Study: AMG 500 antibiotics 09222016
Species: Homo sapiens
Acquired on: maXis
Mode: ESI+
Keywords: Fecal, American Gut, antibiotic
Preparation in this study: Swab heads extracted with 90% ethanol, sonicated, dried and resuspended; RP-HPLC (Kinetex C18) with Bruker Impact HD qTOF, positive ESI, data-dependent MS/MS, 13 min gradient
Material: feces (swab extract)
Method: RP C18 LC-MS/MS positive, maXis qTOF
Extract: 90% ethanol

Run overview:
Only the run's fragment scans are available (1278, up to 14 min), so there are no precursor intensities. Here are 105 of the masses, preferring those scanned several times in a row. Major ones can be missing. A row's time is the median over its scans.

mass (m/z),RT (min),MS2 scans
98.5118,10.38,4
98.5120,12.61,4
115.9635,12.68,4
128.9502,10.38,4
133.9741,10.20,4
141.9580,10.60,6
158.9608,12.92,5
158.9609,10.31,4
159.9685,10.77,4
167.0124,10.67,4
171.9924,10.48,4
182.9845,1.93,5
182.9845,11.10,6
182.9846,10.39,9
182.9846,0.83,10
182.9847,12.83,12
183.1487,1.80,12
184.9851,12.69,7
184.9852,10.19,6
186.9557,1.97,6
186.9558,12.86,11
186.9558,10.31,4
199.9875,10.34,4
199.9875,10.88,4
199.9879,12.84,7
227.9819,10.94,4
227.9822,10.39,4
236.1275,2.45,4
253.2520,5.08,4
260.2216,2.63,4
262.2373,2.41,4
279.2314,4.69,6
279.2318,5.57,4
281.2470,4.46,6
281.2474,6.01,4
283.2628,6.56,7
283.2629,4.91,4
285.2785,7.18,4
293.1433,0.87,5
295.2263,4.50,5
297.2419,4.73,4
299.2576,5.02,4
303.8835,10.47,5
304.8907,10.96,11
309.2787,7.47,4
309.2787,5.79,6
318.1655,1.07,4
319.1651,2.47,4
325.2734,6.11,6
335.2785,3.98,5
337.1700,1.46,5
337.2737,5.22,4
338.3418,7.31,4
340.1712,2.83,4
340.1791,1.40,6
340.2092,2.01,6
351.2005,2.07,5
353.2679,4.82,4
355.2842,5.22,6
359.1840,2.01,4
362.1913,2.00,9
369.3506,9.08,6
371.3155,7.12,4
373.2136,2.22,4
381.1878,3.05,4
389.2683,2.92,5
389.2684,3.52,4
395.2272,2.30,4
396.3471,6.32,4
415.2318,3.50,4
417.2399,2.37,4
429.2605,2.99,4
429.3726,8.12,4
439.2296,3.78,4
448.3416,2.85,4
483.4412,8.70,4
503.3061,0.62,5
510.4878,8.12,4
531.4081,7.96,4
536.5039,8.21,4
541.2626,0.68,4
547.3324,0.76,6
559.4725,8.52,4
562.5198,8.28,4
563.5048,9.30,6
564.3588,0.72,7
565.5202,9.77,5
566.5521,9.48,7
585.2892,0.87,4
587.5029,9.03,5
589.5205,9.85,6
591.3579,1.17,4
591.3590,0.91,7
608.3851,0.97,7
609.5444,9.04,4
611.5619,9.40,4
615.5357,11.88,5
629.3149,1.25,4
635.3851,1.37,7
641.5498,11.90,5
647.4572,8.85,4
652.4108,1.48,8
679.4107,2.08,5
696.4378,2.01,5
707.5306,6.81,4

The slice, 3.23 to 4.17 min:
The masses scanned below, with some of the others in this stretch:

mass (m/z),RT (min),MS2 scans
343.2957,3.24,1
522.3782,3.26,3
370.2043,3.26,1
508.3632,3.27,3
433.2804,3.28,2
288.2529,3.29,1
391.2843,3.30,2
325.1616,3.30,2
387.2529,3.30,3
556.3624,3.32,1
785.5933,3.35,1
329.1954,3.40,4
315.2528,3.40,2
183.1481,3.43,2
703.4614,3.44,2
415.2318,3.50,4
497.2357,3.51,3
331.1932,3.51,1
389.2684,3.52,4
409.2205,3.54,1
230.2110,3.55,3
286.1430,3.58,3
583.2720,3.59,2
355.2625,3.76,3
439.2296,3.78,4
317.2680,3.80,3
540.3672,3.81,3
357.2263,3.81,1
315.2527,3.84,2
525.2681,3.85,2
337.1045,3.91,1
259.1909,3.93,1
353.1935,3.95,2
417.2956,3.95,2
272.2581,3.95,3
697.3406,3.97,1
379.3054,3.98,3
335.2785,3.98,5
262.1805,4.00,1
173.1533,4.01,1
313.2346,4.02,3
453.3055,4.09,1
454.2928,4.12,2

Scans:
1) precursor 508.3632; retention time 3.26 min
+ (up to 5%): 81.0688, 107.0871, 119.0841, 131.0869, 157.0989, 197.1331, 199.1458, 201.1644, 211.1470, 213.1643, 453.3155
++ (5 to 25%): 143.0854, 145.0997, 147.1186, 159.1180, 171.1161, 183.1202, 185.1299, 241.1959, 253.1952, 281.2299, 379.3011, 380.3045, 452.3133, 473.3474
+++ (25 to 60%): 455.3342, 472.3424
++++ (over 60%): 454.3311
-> Ion C29H50NO6+, likely [M+H]+ of C29H49NO6; structure open. Estimated probability 0.94. Likely class: Steroids and steroid derivatives.
Fragment ions: 81.0688 C6H9+; 143.0854 C11H11+; 145.0997 C11H13+; 171.1161 C13H15+; 211.1470 C16H19+; 253.1952 C19H25+; 454.3311 C29H44NO3+; 472.3424 C29H46NO4+

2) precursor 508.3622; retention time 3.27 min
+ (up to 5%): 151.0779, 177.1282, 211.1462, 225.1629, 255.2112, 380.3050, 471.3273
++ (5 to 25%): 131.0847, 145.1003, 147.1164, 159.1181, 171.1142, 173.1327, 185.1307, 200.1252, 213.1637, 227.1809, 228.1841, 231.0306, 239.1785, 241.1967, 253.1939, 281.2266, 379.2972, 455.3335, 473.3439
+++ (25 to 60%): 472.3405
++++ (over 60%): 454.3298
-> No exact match. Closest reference: trihydroxycholestanoic acid, CC(CCCC(C)C1CCC2C3C(O)CC4CC(O)CCC4(C)C3CC(O)C12C)C(=O)O ([M+H]+ 451.3418), shifted by +57.0215 (+C2H3NO). That gives C29H49NO6 ([M+H]+). The formula is firmer than the structure.
Fragment ions: 145.1003 C11H13+; 147.1164 C11H15+; 173.1327 C13H17+; 213.1637 C16H21+; 253.1939 C19H25+; 379.2972 C27H39O+; 454.3298 C29H44NO3+; 472.3405 C29H46NO4+

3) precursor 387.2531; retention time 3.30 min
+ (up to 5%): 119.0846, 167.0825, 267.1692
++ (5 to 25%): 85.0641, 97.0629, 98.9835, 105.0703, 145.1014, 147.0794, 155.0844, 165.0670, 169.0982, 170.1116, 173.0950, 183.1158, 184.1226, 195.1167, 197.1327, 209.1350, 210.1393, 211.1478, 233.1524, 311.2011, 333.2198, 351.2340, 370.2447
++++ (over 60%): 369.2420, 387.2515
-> Composition C24H35O4+; not identified further. Estimated probability 1.00. Likely class: Steroids and steroid derivatives.
Possible structures (probability): 0.30 12alpha-hydroxy-3-oxochola-4,6-dien-24-oate, CC(CCC(=O)O)C1CCC2C3C=CC4=CC(=O)CCC4(C)C3CC(O)C12C as [M+H]+; 0.05 7alpha,12alpha-dihydroxy-3-oxochol-4-en-24-oate, CC(CCC(=O)O)C1CCC2C3C(O)CC4=CC(=O)CCC4(C)C3CC(O)C12C as [M+H-H2O]+; 0.65 something else
Fragment ions: 85.0641 C5H9O+; 105.0703 C8H9+; 119.0846 C9H11+; 145.1014 C11H13+; 147.0794 C10H11O+; 155.0844 C12H11+; 173.0950 C12H13O+; 183.1158 C14H15+; 195.1167 C15H15+; 197.1327 C15H17+; 211.1478 C16H19+; 233.1524 C15H21O2+; 333.2198 C24H29O+; 369.2420 C24H33O3+; 387.2515 precursor

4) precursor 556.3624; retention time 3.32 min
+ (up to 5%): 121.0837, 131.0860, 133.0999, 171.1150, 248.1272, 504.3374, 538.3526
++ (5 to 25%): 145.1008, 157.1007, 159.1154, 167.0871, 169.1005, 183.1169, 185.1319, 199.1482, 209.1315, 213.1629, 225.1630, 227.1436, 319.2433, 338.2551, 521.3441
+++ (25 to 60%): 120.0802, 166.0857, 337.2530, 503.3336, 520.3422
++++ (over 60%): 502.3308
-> [M+H]+ of C33H49NO6. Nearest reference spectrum Phe-CA, CC(CCC(=O)NC(Cc1ccccc1)C(=O)O)C1CCC2C3C(O)CC4CC(O)CCC4(C)C3CC(O)C12C; the fit is partial, so an isomer is as likely. The spectrum does not separate it from Phe-gMCA (CC(CCC(=O)NC(Cc1ccccc1)C(=O)O)C1CCC2C3C(O)C(O)C4CC(O)CCC4(C)C3CCC12C).
Fragment ions: 120.0802 C8H10N+; 133.0999 C10H13+; 145.1008 C11H13+; 157.1007 C12H13+; 159.1154 C12H15+; 166.0857 C9H12NO2+; 185.1319 C14H17+; 199.1482 C15H19+; 209.1315 C16H17+; 213.1629 C16H21+; 225.1630 C17H21+; 248.1272 C14H18NO3+; 337.2530 C24H33O+; 502.3308 C33H44NO3+; 520.3422 C33H46NO4+

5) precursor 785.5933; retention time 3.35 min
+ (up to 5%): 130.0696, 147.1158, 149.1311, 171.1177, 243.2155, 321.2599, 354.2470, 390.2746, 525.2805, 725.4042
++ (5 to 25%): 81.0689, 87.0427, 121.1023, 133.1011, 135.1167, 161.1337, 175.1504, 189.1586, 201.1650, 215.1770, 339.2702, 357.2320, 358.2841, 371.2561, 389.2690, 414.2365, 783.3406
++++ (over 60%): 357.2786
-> Composition C48H81O8+; not identified further. Estimated probability 0.97.
Fragment ions: 81.0689 C6H9+; 133.1011 C10H13+; 135.1167 C10H15+; 147.1158 C11H15+; 149.1311 C11H17+; 357.2786 C24H37O2+; 371.2561 C24H35O3+; 389.2690 C24H37O4+

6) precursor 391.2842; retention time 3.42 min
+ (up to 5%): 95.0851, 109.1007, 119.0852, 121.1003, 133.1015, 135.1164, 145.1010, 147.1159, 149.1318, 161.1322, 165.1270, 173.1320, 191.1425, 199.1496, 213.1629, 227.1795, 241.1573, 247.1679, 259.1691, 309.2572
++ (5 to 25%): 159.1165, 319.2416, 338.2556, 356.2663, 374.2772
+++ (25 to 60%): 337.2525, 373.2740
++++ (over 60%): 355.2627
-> Composition C24H39O4+; not identified further. Estimated probability 1.00. Likely class: Steroids and steroid derivatives.
Fragment ions: 133.1015 C10H13+; 145.1010 C11H13+; 149.1318 C11H17+; 159.1165 C12H15+; 213.1629 C16H21+; 319.2416 C24H31+; 337.2525 C24H33O+; 355.2627 C24H35O2+; 373.2740 C24H37O3+

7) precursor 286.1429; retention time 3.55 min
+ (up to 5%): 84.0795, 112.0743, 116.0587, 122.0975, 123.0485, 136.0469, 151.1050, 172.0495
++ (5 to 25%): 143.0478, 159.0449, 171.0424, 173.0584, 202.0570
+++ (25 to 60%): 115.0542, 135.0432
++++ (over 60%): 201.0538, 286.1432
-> Neutral formula C17H19NO3 ([M+H]+); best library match Piperine, SMILES O=C(C=CC=Cc1ccc2c(c1)OCO2)N1CCCCC1. Class: Alkaloids and derivatives.
Fragment ions: 84.0795 C5H10N+ tetrahydropyridinium (piperidine type); 112.0743 C6H10NO+; 115.0542 C9H7+; 135.0432 C8H7O2+; 143.0478 C10H7O+; 173.0584 C11H9O2+; 201.0538 C12H9O3+; 286.1432 precursor

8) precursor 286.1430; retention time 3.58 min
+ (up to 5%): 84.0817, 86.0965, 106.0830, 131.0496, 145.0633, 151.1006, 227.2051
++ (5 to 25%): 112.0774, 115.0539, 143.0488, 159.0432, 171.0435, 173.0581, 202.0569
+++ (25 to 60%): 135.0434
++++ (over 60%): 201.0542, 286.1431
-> C17H19NO3, seen as [M+H]+. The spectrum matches Piperine, O1COc2ccc(C=CC=CC(=O)N3CCCCC3)cc21 (MSI level 2). Stereochemistry is not determined. (Alkaloids and derivatives).
Fragment ions: 86.0965 C5H12N+; 115.0539 C9H7+; 135.0434 C8H7O2+; 143.0488 C10H7O+; 159.0432 C10H7O2+; 171.0435 C11H7O2+; 173.0581 C11H9O2+; 201.0542 C12H9O3+; 286.1431 precursor

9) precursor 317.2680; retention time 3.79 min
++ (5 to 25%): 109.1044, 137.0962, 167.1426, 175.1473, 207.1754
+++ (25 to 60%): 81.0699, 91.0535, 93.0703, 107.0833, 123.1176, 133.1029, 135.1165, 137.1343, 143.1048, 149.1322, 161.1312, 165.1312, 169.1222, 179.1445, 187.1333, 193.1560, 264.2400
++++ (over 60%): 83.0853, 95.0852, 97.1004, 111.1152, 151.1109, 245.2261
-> Ion C18H37O4+, likely [M+H]+ of C18H36O4; structure open. Estimated probability 0.96.
Fragment ions: 81.0699 C6H9+; 83.0853 C6H11+; 91.0535 C7H7+; 93.0703 C7H9+; 95.0852 C7H11+; 97.1004 C7H13+; 135.1165 C10H15+; 137.0962 C9H13O+; 149.1322 C11H17+; 151.1109 C10H15O+; 161.1312 C12H17+; 167.1426 C11H19O+; 169.1222 C10H17O2+; 245.2261 C18H29+

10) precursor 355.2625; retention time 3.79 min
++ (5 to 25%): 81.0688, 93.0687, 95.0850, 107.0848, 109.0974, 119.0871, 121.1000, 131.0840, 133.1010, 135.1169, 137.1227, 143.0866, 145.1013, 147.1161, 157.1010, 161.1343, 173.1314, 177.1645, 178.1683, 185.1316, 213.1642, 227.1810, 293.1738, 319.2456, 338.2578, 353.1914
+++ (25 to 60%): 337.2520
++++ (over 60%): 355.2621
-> Composition C24H35O2+; not identified further. Estimated probability 0.99.
Fragment ions: 81.0688 C6H9+; 93.0687 C7H9+; 95.0850 C7H11+; 107.0848 C8H11+; 121.1000 C9H13+; 133.1010 C10H13+; 135.1169 C10H15+; 145.1013 C11H13+; 147.1161 C11H15+; 157.1010 C12H13+; 173.1314 C13H17+; 185.1316 C14H17+; 337.2520 C24H33O+; 355.2621 precursor

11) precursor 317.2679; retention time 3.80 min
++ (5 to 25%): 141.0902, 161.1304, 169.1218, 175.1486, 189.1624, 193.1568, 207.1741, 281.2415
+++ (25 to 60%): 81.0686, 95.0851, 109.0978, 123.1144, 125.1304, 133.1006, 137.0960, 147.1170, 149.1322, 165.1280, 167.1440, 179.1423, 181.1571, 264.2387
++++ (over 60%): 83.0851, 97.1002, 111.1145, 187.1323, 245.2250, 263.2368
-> Ion C18H37O4+, likely [M+H]+ of C18H36O4; structure open. Estimated probability 0.96. Likely class: Fatty Acyls.
Fragment ions: 81.0686 C6H9+; 83.0851 C6H11+; 95.0851 C7H11+; 97.1002 C7H13+; 133.1006 C10H13+; 137.0960 C9H13O+; 141.0902 C8H13O2+; 147.1170 C11H15+; 149.1322 C11H17+; 169.1218 C10H17O2+; 187.1323 C10H19O3+; 245.2250 C18H29+; 263.2368 C18H31O+

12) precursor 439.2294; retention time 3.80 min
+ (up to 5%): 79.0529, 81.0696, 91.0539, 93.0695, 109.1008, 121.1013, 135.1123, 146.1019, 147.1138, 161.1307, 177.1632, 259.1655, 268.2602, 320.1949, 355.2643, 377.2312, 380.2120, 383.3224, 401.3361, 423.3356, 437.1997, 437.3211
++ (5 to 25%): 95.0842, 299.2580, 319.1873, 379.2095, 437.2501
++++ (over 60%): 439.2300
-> Ion C21H36NaO8+, likely [M+Na]+ of C21H36O8; structure open. Estimated probability 0.96.
Fragment ions: 81.0696 C6H9+; 91.0539 C7H7+; 93.0695 C7H9+; 95.0842 C7H11+; 109.1008 C8H13+; 121.1013 C9H13+; 177.1632 C13H21+; 259.1655 C15H24NaO2+; 299.2580 C18H35O3+; 319.1873 C17H28NaO4+; 439.2300 precursor

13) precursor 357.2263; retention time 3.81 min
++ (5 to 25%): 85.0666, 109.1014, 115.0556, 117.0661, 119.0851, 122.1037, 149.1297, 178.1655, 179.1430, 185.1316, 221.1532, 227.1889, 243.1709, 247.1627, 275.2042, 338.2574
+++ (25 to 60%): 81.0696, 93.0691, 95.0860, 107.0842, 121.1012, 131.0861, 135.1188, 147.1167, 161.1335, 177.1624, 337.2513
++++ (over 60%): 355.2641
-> Ion formula probably C19H33O6+.

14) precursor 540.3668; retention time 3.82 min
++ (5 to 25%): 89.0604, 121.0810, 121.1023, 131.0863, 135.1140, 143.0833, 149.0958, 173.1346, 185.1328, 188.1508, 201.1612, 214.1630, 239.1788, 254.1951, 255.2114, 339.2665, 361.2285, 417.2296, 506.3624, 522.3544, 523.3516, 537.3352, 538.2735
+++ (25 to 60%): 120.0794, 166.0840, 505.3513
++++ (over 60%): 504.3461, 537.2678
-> Tentatively Phenylalanine conjugated chenodeoxycholic acid, CC(CCC(=O)NC(Cc1ccccc1)C(=O)O)C1CCC2C3C(O)CC4CC(O)CCC4(C)C3CCC12C or a related isomer (C33H49NO5, [M+H]+). Estimated probability 0.61. Likely class: Steroids and steroid derivatives.
Possible structures for C33H49NO5 [M+H]+ (probability): 0.37 Phenylalanine conjugated chenodeoxycholic acid, CC(CCC(=O)NC(Cc1ccccc1)C(=O)O)C1CCC2C3C(O)CC4CC(O)CCC4(C)C3CCC12C; 0.14 Phe-DCA, CC(CCC(=O)NC(Cc1ccccc1)C(=O)O)C1CCC2C3CCC4CC(O)CCC4(C)C3CC(O)C12C; 0.04 CC(CCC(=O)NC(CC(=O)O)c1ccccc1)C1CCC2C3C(O)CC4CC(O)CCC4(C)C3CCC12C; 0.04 COC(=O)c1ccc(CNC(=O)CCC(C)C2CCC3C4C(O)CC5CC(O)CCC5(C)C4CCC23C)cc1; 0.41 something else
Fragment ions: 120.0794 C8H10N+; 149.0958 C10H13O+; 185.1328 C14H17+; 239.1788 C18H23+; 339.2665 C24H35O+; 504.3461 C33H46NO3+; 522.3544 C33H48NO4+

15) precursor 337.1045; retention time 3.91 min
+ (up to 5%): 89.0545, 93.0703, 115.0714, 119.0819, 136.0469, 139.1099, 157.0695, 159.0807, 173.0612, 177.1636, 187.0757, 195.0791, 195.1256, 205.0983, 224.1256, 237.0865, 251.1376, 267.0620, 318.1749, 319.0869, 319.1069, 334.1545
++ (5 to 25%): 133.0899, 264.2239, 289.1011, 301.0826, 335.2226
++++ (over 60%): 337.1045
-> Composition C18H18NaO5+; not identified further. This ion alone may not settle the call.

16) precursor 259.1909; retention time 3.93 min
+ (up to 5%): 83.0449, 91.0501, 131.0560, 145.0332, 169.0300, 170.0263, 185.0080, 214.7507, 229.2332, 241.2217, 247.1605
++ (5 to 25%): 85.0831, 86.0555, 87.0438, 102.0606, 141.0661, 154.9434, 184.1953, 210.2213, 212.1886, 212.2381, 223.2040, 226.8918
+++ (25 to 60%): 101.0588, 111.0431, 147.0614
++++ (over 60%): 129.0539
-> Ion formula probably C14H27O4+. This scan alone may not settle the call. Estimated probability 0.64.
Fragment ions: 87.0438 C4H7O2+; 101.0588 C5H9O2+; 111.0431 C6H7O2+; 129.0539 C6H9O3+

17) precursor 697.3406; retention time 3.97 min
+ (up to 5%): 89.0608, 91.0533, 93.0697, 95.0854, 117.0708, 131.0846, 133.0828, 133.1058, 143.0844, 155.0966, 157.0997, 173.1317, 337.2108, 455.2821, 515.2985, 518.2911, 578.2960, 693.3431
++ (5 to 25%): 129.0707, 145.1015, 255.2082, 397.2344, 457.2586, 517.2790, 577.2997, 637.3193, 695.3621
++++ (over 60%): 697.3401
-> Mass differences fit C2H4O2 to 637.3193. Low-mass fragments fit 173.1317 C13H17+, 143.0844 C11H11+, 131.0846 C10H11+, 95.0854 C7H11+, 93.0697 C7H9+, 91.0533 C7H7+. Often a marker: 91.0533 (benzyl or tropylium); isomers are possible. No confident formula. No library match.

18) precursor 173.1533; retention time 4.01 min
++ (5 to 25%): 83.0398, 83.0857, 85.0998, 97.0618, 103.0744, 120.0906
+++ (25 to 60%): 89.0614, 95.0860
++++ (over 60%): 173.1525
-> Ion C10H21O2+, likely [M+H]+ of C10H20O2; structure open.

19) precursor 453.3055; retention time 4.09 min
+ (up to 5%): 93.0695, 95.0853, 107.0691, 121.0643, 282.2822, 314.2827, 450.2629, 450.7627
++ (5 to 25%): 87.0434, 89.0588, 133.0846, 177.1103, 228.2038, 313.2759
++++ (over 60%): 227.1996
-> Low-mass fragments fit 89.0588 C4H9O2+, 87.0434 C4H7O2+. Often a marker: 89.0588 (polyethylene glycol unit); isomers are possible. Formula candidates: C23H41N4O5+, score 0.30. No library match.

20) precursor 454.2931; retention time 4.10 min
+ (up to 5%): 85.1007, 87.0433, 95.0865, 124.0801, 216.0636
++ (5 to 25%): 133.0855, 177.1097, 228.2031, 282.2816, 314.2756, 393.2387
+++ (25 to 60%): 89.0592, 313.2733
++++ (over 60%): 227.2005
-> Fragments are those of a lysophosphatidylethanolamine. Mass fits LPE 16:0, C21H44NO7P, as [M+H]+.
Fragment ions: 85.1007 C6H13+; 89.0592 C4H9O2+; 133.0855 C6H13O3+; 227.2005 C14H27O2+; 313.2733 C19H37O3+; 393.2387 C19H38O6P+

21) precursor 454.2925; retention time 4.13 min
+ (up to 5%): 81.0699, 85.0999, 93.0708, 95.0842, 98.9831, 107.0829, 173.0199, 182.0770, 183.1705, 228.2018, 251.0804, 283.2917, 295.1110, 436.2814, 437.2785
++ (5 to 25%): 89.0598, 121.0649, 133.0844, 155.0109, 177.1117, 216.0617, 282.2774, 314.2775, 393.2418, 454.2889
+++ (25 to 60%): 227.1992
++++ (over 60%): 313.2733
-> Fragments are those of a lysophosphatidylethanolamine. Mass fits LPE 16:0, C21H44NO7P, as [M+H]+.
Fragment ions: 85.0999 C6H13+; 89.0598 C4H9O2+; 95.0842 C7H11+; 98.9831 H4O4P+; 121.0649 C8H9O+; 177.1117 C8H17O4+; 216.0617 C5H15NO6P+; 227.1992 C14H27O2+; 282.2774 C18H36NO+; 313.2733 C19H37O3+; 454.2889 precursor

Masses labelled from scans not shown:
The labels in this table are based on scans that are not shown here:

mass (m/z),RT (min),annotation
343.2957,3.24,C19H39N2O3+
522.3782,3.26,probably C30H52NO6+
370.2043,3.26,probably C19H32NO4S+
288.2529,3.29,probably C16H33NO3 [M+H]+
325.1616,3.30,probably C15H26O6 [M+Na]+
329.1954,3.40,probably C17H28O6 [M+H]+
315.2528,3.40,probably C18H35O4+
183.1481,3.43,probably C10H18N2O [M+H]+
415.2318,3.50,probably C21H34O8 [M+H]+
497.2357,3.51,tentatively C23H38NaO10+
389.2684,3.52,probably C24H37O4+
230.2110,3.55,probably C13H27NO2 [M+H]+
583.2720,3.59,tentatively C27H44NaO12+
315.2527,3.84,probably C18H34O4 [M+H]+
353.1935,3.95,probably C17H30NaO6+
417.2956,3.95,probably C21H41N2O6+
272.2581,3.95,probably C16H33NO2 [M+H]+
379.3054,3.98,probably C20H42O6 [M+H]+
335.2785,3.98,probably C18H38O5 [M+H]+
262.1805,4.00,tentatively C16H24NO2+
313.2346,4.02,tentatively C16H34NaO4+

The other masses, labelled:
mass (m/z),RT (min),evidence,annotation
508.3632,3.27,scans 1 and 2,probably C29H49NO6 [M+H]+
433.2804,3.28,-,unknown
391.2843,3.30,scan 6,C24H39O4+
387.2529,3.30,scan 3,C24H35O4+
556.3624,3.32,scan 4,"tentatively Phe-CA or an isomer, C33H49NO6 [M+H]+"
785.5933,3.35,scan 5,C48H81O8+
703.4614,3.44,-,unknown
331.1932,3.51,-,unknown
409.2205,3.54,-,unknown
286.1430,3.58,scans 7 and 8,"putatively Piperine, C17H19NO3 [M+H]+"
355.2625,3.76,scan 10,C24H35O2+
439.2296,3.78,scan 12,probably C21H36O8 [M+Na]+
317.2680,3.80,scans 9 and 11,probably C18H36O4 [M+H]+
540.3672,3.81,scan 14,"tentatively Phenylalanine conjugated chenodeoxycholic acid or an isomer, C33H49NO5 [M+H]+"
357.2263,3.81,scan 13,tentatively C19H33O6+
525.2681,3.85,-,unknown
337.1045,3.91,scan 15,probably C18H18NaO5+
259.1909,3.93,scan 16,tentatively C14H27O4+
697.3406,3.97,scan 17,unknown
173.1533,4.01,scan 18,probably C10H20O2 [M+H]+
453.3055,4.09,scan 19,unknown
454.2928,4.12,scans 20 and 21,"LPE 16:0, C21H44NO7P [M+H]+"